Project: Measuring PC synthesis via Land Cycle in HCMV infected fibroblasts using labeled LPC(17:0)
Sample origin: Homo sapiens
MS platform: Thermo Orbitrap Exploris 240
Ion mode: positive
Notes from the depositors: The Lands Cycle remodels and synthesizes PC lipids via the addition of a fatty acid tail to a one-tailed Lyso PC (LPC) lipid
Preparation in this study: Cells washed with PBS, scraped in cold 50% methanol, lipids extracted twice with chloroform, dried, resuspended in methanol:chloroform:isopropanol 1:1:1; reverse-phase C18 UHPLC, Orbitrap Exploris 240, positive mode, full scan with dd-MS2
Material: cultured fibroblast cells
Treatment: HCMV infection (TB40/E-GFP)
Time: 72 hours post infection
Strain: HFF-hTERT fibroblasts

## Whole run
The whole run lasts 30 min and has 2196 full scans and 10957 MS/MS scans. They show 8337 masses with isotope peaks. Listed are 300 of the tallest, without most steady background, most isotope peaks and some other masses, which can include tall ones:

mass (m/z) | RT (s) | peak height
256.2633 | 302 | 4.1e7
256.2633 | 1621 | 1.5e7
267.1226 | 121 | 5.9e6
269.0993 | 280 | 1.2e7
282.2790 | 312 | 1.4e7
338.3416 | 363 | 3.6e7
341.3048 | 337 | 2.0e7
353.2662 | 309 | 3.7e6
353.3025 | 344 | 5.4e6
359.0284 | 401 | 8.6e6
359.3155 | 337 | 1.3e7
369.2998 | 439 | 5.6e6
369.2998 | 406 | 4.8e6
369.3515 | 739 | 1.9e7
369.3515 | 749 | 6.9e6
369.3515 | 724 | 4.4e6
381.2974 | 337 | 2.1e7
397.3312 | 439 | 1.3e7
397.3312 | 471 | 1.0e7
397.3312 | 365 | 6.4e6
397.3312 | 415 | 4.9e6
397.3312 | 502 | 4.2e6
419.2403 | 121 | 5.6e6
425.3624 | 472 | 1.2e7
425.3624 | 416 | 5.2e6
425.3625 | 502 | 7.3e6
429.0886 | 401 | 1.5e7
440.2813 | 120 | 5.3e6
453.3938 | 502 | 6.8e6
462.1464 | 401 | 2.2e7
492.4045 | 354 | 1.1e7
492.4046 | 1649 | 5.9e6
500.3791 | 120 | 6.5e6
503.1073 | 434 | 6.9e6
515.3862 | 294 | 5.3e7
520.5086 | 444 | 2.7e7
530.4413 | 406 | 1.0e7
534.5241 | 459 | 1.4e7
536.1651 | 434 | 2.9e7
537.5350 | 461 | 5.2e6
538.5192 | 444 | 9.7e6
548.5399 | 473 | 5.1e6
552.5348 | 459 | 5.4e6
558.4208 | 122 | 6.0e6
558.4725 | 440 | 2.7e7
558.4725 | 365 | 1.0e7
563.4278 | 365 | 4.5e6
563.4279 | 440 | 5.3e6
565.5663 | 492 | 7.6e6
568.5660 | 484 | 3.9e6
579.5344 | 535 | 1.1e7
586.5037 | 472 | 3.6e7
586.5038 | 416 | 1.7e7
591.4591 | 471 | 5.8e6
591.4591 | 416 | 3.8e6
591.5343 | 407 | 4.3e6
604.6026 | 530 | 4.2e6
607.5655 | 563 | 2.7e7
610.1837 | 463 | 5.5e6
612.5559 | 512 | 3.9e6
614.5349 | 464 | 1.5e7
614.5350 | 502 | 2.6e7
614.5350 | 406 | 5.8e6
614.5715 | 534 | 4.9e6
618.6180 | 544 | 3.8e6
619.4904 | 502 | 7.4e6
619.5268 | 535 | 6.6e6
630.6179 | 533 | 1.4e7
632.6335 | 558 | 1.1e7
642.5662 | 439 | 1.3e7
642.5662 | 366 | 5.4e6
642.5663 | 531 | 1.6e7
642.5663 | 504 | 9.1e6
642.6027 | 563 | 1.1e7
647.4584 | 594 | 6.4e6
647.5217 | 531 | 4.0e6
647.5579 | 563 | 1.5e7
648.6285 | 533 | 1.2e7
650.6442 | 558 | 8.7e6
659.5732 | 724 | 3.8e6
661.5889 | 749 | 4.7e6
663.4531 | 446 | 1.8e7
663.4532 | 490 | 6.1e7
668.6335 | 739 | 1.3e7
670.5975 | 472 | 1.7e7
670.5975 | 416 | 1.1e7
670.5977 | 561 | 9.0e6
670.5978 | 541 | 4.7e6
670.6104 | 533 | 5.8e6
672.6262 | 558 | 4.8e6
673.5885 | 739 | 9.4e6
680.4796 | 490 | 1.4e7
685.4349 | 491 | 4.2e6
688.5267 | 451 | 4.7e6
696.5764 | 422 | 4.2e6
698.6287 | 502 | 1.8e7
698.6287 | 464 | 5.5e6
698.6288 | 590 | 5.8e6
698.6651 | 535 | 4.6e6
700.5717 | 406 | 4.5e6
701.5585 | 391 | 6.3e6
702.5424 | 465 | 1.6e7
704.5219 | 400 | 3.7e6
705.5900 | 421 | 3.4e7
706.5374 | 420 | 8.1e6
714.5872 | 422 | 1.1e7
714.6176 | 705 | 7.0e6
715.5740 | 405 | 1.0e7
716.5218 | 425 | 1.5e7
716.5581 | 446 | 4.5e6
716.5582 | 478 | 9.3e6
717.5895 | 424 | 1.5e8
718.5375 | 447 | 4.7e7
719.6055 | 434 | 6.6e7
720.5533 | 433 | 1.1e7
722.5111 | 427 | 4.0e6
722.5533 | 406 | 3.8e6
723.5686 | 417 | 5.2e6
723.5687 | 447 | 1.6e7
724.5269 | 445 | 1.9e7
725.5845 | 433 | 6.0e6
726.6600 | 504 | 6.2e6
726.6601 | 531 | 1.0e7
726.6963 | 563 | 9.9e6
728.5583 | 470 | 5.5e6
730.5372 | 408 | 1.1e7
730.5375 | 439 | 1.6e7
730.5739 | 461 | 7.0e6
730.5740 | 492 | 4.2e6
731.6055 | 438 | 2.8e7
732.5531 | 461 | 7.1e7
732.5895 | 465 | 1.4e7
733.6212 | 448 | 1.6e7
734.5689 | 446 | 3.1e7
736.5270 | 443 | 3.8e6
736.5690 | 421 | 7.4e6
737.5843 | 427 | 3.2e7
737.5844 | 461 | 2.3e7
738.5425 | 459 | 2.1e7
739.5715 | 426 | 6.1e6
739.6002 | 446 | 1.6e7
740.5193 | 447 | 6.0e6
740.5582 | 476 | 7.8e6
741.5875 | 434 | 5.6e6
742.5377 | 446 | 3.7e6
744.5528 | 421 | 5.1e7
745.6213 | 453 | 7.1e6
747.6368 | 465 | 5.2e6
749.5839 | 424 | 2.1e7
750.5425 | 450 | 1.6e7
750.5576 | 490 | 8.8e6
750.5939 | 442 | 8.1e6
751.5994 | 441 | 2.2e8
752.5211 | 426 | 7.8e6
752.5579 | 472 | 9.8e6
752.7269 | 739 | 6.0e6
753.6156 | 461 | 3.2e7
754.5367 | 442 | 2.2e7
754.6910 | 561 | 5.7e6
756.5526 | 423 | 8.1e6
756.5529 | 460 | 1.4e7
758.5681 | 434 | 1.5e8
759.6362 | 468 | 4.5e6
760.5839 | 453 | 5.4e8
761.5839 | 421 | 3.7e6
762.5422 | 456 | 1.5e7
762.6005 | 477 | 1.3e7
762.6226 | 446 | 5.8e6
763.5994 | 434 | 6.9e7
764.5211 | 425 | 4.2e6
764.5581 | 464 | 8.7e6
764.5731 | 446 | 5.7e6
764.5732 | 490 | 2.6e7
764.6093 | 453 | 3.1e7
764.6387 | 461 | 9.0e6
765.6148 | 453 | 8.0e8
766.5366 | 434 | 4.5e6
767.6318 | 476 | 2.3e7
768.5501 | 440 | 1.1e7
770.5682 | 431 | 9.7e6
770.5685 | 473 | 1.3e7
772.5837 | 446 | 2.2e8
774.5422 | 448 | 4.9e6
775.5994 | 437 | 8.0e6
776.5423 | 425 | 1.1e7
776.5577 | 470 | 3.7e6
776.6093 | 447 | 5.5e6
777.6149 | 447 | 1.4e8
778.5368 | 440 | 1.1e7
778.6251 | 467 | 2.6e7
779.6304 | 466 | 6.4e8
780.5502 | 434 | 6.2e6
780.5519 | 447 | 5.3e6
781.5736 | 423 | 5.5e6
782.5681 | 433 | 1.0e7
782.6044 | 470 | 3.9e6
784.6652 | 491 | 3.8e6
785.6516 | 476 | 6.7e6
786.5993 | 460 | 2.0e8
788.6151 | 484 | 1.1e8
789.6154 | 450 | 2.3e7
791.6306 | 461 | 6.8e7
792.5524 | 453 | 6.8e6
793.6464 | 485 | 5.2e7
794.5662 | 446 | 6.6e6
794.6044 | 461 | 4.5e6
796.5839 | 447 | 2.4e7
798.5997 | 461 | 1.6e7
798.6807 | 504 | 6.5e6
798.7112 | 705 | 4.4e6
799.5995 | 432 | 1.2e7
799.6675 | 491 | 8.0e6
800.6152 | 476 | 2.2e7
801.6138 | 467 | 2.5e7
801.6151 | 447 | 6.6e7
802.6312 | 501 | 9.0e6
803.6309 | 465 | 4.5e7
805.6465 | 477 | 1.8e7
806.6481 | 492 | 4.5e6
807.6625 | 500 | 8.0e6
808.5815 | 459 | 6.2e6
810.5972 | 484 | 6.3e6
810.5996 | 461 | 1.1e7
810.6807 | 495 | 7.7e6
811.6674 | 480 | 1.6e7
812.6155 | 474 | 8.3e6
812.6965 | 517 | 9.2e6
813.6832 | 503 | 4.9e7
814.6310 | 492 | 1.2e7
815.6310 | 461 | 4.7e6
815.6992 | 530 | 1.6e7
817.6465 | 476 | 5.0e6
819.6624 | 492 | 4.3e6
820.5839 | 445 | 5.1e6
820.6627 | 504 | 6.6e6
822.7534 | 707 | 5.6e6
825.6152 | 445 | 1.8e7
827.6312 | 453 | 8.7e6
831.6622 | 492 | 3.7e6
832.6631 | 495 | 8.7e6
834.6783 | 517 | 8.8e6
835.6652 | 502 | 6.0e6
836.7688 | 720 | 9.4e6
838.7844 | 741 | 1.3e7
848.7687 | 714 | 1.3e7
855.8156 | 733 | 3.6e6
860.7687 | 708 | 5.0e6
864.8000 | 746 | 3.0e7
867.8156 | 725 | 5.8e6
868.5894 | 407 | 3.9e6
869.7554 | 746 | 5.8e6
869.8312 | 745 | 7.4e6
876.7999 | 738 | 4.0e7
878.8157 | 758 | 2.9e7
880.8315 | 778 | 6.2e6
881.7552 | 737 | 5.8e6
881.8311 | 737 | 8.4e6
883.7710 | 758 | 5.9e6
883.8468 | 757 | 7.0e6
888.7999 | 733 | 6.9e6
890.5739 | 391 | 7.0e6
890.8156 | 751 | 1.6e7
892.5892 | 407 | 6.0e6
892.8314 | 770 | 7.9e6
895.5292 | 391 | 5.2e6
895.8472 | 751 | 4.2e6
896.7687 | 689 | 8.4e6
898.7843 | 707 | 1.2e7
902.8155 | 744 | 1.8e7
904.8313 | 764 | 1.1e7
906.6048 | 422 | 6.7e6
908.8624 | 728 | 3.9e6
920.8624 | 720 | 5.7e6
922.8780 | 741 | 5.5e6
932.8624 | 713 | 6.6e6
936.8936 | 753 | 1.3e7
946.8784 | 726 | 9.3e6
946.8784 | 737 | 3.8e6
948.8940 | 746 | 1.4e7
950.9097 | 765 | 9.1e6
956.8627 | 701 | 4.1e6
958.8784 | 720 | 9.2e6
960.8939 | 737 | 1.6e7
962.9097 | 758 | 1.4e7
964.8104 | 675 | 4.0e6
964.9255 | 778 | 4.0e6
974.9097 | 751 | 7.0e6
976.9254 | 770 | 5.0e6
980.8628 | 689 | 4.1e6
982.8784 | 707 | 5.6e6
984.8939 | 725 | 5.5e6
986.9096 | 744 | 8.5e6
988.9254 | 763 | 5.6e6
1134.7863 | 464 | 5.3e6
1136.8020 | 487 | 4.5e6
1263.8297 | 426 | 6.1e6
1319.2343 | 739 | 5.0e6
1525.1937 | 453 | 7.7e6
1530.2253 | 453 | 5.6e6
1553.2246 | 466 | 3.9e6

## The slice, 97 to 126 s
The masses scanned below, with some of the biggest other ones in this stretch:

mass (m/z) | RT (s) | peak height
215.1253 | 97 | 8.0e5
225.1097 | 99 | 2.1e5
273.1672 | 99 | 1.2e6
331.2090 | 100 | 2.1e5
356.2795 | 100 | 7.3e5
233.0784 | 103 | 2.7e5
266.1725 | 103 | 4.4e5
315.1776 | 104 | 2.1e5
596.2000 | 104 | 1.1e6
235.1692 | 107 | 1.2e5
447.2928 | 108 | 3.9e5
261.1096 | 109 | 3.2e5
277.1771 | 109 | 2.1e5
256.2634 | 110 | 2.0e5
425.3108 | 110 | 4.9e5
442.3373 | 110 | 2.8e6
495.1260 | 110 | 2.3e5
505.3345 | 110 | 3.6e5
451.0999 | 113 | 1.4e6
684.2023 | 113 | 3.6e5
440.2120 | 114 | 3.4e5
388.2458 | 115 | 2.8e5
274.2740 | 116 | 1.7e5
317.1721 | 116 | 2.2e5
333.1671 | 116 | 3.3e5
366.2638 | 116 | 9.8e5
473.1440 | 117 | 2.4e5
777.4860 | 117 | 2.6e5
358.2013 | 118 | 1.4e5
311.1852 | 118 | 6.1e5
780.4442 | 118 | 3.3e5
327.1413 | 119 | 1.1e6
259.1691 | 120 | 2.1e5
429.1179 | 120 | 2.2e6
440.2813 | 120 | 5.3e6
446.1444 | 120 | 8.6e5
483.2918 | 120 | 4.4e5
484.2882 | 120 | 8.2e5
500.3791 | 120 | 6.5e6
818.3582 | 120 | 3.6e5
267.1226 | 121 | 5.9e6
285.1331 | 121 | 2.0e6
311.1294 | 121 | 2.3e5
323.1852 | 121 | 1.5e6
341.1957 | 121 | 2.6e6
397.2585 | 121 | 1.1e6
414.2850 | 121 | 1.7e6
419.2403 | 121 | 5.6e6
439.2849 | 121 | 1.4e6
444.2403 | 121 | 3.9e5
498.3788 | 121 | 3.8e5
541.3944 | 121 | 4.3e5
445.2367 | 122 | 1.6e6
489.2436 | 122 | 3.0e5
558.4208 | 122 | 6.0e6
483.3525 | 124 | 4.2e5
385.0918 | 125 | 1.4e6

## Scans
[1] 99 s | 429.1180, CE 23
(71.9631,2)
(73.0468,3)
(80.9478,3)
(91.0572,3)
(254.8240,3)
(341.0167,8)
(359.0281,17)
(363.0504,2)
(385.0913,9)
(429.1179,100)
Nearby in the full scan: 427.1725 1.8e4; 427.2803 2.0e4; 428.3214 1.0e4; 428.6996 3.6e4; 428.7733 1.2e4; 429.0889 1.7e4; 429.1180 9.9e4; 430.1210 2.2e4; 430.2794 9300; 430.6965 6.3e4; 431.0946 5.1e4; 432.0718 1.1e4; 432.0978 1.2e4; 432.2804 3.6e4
Reads as siloxane background ion.

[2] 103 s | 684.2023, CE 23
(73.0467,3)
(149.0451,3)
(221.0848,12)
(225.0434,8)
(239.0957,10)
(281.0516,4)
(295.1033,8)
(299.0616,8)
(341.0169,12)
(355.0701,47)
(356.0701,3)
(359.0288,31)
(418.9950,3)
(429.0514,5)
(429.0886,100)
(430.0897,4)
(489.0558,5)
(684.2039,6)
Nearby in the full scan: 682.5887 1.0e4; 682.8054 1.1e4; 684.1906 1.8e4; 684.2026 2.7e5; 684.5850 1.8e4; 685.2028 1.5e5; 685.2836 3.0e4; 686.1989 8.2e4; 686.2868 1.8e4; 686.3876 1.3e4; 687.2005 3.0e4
Reads as siloxane background ion.

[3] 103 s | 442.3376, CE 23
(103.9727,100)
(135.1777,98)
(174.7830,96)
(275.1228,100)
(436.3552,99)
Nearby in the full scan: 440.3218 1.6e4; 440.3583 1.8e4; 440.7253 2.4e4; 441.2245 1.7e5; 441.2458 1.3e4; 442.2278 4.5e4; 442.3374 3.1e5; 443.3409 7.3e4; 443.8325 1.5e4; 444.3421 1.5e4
Tentative composition C21H48NO8+. A better scan would help confirm this.

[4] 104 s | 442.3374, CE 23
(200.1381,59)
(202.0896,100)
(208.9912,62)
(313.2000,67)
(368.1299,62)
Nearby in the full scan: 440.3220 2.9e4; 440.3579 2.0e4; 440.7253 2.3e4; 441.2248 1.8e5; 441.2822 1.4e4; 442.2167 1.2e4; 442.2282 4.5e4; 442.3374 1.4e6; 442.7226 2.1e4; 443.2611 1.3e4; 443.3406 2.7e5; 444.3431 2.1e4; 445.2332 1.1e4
Tentative composition C21H48NO8+. This ion alone may not settle the call. Some main peaks are unassigned, so the spectrum may be mixed.

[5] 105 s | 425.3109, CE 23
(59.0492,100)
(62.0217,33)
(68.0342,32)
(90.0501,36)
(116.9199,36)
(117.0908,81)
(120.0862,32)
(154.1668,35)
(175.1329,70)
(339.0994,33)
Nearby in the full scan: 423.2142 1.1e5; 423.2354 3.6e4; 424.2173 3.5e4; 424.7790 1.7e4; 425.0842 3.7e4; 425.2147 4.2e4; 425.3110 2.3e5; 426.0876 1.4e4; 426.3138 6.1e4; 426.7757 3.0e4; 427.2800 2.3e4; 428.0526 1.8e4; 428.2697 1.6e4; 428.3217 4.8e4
[M+H]+ of C21H44O8, probably PPG (7), CC(O)COC(C)COC(C)COC(C)COC(C)COC(C)COC(C)CO. Likely class: Organooxygen compounds.
Ranked candidates for C21H44O8 [M+H]+:
  PPG (7), CC(O)COC(C)COC(C)COC(C)COC(C)COC(C)COC(C)CO (0.84)
  other (0.16)
Peaks:
  59.0492 C3H7O+
  117.0908 C6H13O2+
  175.1329 C9H19O3+

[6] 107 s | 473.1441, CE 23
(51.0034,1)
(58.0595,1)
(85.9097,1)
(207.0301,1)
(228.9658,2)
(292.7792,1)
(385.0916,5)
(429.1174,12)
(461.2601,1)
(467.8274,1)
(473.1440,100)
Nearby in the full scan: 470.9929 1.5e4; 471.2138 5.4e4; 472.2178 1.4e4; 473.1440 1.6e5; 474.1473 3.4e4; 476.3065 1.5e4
Likely formula C24H24O10 ([M+H]+, ion C24H25O10+). A better scan would help confirm this.
Ranked candidates for C24H24O10 [M+H]+:
  O=C1OCCOCCOC(=O)c2ccc(cc2)C(=O)OCCOCCOC(=O)c2ccc1cc2 (0.29)
  O=C1OCCOCCOC(=O)c2cccc(c2)C(=O)OCCOCCOC(=O)c2cccc1c2 (0.21)
  O=C1OCCOCCOC(=O)c2ccccc2C(=O)OCCOCCOC(=O)c2ccccc21 (0.04)
  other (0.46)
Peaks:
  385.0916 C20H17O8+ (loss of C4H8O2)
  429.1174 C22H21O9+ (loss of C2H4O)
  473.1440 C24H25O10+ (precursor)

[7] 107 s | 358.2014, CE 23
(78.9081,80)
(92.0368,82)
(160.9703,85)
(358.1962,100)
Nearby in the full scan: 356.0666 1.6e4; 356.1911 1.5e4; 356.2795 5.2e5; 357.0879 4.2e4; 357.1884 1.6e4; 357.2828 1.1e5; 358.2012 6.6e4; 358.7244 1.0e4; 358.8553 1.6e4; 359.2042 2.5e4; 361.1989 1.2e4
Tentative composition C21H28NO4+. A better scan would help confirm this.

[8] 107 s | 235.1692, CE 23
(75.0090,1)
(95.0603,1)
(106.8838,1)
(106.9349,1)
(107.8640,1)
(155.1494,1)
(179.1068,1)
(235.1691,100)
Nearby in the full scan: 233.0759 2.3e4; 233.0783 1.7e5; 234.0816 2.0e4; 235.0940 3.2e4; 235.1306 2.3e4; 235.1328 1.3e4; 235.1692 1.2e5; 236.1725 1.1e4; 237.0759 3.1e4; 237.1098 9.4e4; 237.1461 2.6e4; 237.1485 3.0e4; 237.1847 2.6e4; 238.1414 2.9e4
Composition C15H23O2+; not identified further. A better scan would help confirm this.

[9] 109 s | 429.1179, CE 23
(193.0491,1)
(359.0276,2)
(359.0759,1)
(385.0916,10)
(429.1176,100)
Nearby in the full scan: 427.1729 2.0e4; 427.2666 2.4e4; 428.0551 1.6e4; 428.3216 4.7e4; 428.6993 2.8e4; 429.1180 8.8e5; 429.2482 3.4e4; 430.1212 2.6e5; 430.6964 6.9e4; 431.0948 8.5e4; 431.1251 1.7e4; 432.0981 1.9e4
Reads as siloxane background ion. A better scan would help confirm this.

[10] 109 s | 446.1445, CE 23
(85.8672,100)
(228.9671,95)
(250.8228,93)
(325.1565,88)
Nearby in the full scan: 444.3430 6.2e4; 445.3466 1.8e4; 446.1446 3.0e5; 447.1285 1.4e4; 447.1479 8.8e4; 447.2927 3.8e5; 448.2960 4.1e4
Tentative composition C22H24NO9+. This ion alone may not settle the call. Some main peaks are unassigned, so the spectrum may be mixed.

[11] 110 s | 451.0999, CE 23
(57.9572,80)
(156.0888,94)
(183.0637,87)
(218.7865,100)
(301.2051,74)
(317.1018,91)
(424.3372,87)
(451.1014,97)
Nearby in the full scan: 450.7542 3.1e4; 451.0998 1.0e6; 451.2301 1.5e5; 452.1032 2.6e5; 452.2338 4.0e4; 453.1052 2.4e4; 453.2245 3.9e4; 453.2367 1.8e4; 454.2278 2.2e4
Tentative composition C22H20NaO9+. This ion alone may not settle the call.

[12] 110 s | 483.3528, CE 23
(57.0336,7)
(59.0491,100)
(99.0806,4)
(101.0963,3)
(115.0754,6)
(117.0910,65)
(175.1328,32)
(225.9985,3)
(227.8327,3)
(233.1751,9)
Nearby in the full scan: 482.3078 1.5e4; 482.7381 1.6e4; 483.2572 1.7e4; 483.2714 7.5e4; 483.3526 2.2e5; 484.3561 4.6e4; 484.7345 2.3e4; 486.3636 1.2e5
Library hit: PPG (8); C24H50O9; [M+H]+; CC(O)COC(C)COC(C)COC(C)COC(C)COC(C)COC(C)COC(C)CO. Compound class: Organic oxygen compounds / Organooxygen compounds.
Peaks:
  57.0336 C3H5O+
  59.0491 C3H7O+
  99.0806 C6H11O+
  101.0963 C6H13O+
  115.0754 C6H11O2+
  117.0910 C6H13O2+
  175.1328 C9H19O3+
  233.1751 C12H25O4+

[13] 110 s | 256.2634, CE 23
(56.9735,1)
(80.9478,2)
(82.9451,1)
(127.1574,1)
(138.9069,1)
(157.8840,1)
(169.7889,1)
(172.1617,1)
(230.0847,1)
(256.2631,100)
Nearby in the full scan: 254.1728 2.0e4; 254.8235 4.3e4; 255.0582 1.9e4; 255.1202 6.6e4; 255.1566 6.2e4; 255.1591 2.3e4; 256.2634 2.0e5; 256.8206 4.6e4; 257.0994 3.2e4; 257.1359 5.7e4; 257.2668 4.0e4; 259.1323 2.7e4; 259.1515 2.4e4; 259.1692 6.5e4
Tentative composition C16H34NO+. A better scan would help confirm this.

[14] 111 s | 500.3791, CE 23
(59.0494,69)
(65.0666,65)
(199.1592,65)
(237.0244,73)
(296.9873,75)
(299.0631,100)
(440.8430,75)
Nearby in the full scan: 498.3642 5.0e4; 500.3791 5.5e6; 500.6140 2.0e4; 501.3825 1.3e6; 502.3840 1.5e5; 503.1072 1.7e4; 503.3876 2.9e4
Comes out with scan 12, and together they fit one molecule, C24H50O9, as [M+H]+ there and [M+NH4]+ here. The ion is then C24H54NO9+.

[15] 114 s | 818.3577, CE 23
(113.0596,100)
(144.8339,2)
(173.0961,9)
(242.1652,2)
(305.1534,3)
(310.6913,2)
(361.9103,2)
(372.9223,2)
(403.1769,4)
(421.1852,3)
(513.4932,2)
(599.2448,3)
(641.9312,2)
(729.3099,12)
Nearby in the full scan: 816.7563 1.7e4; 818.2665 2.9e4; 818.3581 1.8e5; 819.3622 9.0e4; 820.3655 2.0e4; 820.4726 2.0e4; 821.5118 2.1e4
Tentative composition C41H56NO16+.
Peaks:
  113.0596 C6H9O2+
  173.0961 C12H13O+
  729.3099 C38H49O14+ (loss of C3H7NO2)

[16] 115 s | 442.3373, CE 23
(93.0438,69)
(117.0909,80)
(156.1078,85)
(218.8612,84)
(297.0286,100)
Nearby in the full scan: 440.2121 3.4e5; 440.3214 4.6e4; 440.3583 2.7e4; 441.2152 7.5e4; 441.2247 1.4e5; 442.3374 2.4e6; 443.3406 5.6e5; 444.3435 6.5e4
Tentative composition C21H48NO8+. A better scan would help confirm this.

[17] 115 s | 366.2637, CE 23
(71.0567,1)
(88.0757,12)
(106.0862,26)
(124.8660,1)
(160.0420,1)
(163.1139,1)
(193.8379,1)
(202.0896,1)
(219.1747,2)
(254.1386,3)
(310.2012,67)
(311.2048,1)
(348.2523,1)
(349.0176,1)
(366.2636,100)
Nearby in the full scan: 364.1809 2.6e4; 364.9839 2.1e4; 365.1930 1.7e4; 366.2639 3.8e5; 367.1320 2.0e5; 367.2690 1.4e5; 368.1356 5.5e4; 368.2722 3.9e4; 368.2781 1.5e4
Likely formula C21H35NO4 ([M+H]+, ion C21H36NO4+).
Ranked candidates for C21H35NO4 [M+H]+:
  CC(C)(C)c1cc(CCC(=O)N(CCO)CCO)cc(C(C)(C)C)c1O (0.46)
  other (0.54)
Peaks:
  88.0757 C4H10NO+
  106.0862 C4H12NO2+
  310.2012 C17H28NO4+ (loss of C4H8)
  366.2636 C21H36NO4+ (precursor)

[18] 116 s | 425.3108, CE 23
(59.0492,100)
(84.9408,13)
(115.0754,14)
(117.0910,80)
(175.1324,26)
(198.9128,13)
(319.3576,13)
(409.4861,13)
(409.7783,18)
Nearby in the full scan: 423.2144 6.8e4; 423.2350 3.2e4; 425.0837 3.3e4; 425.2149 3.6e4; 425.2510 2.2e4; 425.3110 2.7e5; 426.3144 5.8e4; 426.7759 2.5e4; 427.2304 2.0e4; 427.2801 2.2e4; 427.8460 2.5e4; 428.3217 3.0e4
[M+H]+ of C21H44O8, probably PPG (7), CC(O)COC(C)COC(C)COC(C)COC(C)COC(C)COC(C)CO. Likely class: Organooxygen compounds.
Ranked candidates for C21H44O8 [M+H]+:
  PPG (7), CC(O)COC(C)COC(C)COC(C)COC(C)COC(C)COC(C)CO (0.87)
  other (0.13)
Peaks:
  59.0492 C3H7O+
  115.0754 C6H11O2+
  117.0910 C6H13O2+
  175.1324 C9H19O3+

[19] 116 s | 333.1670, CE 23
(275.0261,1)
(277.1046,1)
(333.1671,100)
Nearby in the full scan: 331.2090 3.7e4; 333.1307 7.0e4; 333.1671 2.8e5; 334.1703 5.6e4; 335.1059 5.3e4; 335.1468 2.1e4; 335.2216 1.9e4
Composition C17H26NaO5+; not identified further. This ion alone may not settle the call.
Peaks:
  277.1046 C13H18NaO5+ (loss of C4H8)
  333.1671 C17H26NaO5+ (precursor)

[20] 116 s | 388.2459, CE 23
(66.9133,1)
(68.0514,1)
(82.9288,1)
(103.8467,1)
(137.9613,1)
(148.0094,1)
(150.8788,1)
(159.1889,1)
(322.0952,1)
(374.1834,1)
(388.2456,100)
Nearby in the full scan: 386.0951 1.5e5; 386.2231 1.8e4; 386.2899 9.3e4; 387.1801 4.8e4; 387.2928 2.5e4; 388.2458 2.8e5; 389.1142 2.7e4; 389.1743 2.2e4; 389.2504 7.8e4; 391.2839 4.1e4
Appears at about the same time as scan 17, and the two masses fit one molecule, C21H35NO4, as [M+H]+ there and [M+Na]+ here. The ion is then C21H35NNaO4+.

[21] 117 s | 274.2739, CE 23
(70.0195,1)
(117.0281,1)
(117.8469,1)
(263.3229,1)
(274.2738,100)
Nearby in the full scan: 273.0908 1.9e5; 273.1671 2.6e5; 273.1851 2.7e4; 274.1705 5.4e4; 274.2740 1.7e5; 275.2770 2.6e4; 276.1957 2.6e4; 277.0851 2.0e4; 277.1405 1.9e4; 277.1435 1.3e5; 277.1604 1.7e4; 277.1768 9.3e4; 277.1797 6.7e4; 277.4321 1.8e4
Tentative composition C16H36NO2+.

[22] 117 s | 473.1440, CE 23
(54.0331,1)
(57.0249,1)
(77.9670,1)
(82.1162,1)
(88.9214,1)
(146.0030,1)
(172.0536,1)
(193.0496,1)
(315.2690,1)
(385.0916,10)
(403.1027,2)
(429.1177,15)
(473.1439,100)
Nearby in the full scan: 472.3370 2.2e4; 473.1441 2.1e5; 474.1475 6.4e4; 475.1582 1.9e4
Tentatively O=C1OCCOCCOC(=O)c2cccc(c2)C(=O)OCCOCCOC(=O)c2cccc1c2 or a related isomer (C24H24O10, [M+H]+).
Peaks:
  193.0496 C10H9O4+
  385.0916 C20H17O8+ (loss of C4H8O2)
  403.1027 C20H19O9+ (loss of C4H6O)
  429.1177 C22H21O9+ (loss of C2H4O)
  473.1439 C24H25O10+ (precursor)

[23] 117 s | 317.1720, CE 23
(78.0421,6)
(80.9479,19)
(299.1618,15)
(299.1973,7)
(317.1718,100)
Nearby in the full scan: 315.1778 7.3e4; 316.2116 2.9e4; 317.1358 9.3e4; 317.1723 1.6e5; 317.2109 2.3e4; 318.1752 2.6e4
Tentative composition C17H26NaO4+. This ion alone may not settle the call.

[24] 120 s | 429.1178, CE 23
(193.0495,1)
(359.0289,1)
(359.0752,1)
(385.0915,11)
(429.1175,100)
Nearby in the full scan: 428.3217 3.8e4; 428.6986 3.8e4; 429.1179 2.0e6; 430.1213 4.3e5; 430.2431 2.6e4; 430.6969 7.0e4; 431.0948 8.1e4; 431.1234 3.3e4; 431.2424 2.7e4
Reads as siloxane background ion. A better scan would help confirm this.

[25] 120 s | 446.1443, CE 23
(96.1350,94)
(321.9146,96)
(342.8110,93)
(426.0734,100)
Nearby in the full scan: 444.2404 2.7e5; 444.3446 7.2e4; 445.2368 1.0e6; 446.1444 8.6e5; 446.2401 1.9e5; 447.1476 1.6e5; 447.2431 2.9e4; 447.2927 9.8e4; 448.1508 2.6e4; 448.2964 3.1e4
Tentative composition C22H24NO9+. This ion alone may not settle the call.

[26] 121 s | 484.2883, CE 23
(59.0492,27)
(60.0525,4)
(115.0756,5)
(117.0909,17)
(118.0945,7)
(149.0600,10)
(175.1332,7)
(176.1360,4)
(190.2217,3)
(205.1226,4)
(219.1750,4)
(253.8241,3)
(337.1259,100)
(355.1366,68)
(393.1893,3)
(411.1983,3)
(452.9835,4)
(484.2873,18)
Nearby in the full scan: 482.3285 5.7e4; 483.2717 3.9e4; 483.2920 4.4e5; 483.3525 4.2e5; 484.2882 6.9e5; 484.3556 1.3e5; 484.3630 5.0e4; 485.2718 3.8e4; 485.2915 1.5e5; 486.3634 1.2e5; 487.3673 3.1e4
Unassigned.

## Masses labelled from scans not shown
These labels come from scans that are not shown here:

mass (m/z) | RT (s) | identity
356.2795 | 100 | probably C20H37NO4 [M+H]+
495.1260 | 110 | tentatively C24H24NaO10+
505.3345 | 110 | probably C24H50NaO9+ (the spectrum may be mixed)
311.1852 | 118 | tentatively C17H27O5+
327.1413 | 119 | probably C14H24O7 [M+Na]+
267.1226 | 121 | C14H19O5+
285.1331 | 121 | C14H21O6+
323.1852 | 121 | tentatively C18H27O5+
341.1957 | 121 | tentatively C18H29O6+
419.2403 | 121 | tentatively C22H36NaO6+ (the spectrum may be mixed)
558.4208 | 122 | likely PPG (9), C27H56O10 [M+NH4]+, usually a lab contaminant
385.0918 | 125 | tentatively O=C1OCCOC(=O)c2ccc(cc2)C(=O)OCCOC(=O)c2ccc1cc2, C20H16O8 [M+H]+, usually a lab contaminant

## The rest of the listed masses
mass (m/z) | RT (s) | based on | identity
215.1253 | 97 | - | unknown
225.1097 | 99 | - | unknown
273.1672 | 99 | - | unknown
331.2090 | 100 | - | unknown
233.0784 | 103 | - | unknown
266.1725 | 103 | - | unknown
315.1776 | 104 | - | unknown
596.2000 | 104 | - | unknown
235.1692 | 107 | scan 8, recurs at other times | probably C15H23O2+ (perhaps background, or a peak's tail)
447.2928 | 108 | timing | probably [M+Na]+ of the molecule that gives 425.3108 (likely PPG (7)), usually a lab contaminant
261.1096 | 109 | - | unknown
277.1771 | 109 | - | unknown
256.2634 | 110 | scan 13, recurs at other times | tentatively C16H34NO+ (perhaps background, or a peak's tail)
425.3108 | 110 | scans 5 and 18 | likely PPG (7), C21H44O8 [M+H]+, usually a lab contaminant
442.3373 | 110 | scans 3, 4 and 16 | tentatively C21H48NO8+
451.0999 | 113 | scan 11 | tentatively C22H20NaO9+
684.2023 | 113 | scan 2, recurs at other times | probably a siloxane background ion (perhaps background, or a peak's tail)
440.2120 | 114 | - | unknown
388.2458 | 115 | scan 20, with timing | probably [M+Na]+ of the molecule that gives 366.2638 (C21H35NO4)
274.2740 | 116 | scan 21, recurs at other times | tentatively C16H36NO2+ (perhaps background, or a peak's tail)
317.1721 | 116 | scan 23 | tentatively C17H26NaO4+
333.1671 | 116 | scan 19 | probably C17H26NaO5+
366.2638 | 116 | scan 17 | probably C21H35NO4 [M+H]+
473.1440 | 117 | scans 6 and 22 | tentatively O=C1OCCOCCOC(=O)c2cccc(c2)C(=O)OCCOCCOC(=O)c2cccc1c2 or an isomer, C24H24O10 [M+H]+, usually a lab contaminant
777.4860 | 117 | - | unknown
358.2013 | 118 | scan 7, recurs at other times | tentatively C21H28NO4+ (perhaps background, or a peak's tail)
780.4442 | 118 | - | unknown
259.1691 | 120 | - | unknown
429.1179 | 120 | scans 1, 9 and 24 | probably a siloxane background ion
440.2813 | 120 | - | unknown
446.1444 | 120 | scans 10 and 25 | tentatively C22H24NO9+ (the spectrum may be mixed)
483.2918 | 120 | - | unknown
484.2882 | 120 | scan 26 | unknown
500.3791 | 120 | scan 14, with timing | probably [M+NH4]+ of the molecule that gives 483.3525 (putatively PPG (8)), usually a lab contaminant
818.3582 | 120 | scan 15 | tentatively C41H56NO16+
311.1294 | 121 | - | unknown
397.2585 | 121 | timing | probably [M+H]+ of the molecule that gives 419.2403 (tentatively C22H36O6)
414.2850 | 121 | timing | probably [M+NH4]+ of the molecule that gives 419.2403 (tentatively C22H36O6)
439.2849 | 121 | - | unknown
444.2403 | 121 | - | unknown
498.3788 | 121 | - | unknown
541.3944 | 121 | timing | probably [M+H]+ of the molecule that gives 558.4208 (likely PPG (9)), usually a lab contaminant
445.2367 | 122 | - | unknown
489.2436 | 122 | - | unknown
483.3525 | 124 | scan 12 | putatively PPG (8), C24H50O9 [M+H]+, usually a lab contaminant

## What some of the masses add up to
- At 110 s, 2 masses probably come from one molecule, likely PPG (7) (C21H44O8), usually a lab contaminant: 425.3108 [M+H]+ and 447.2928 [M+Na]+.
- At 116 s, 2 masses probably come from one molecule, C21H35NO4: 366.2638 [M+H]+ and 388.2458 [M+Na]+.
- At 121 s, 3 masses probably come from one molecule, C22H36O6: 419.2403 [M+Na]+, 397.2585 [M+H]+ and 414.2850 [M+NH4]+.
- At 122 s, 2 masses probably come from one molecule, likely PPG (9) (C27H56O10), usually a lab contaminant: 558.4208 [M+NH4]+ and 541.3944 [M+H]+.
- At 124 s, 2 masses probably come from one molecule, putatively PPG (8) (C24H50O9), usually a lab contaminant: 483.3525 [M+H]+ and 500.3791 [M+NH4]+.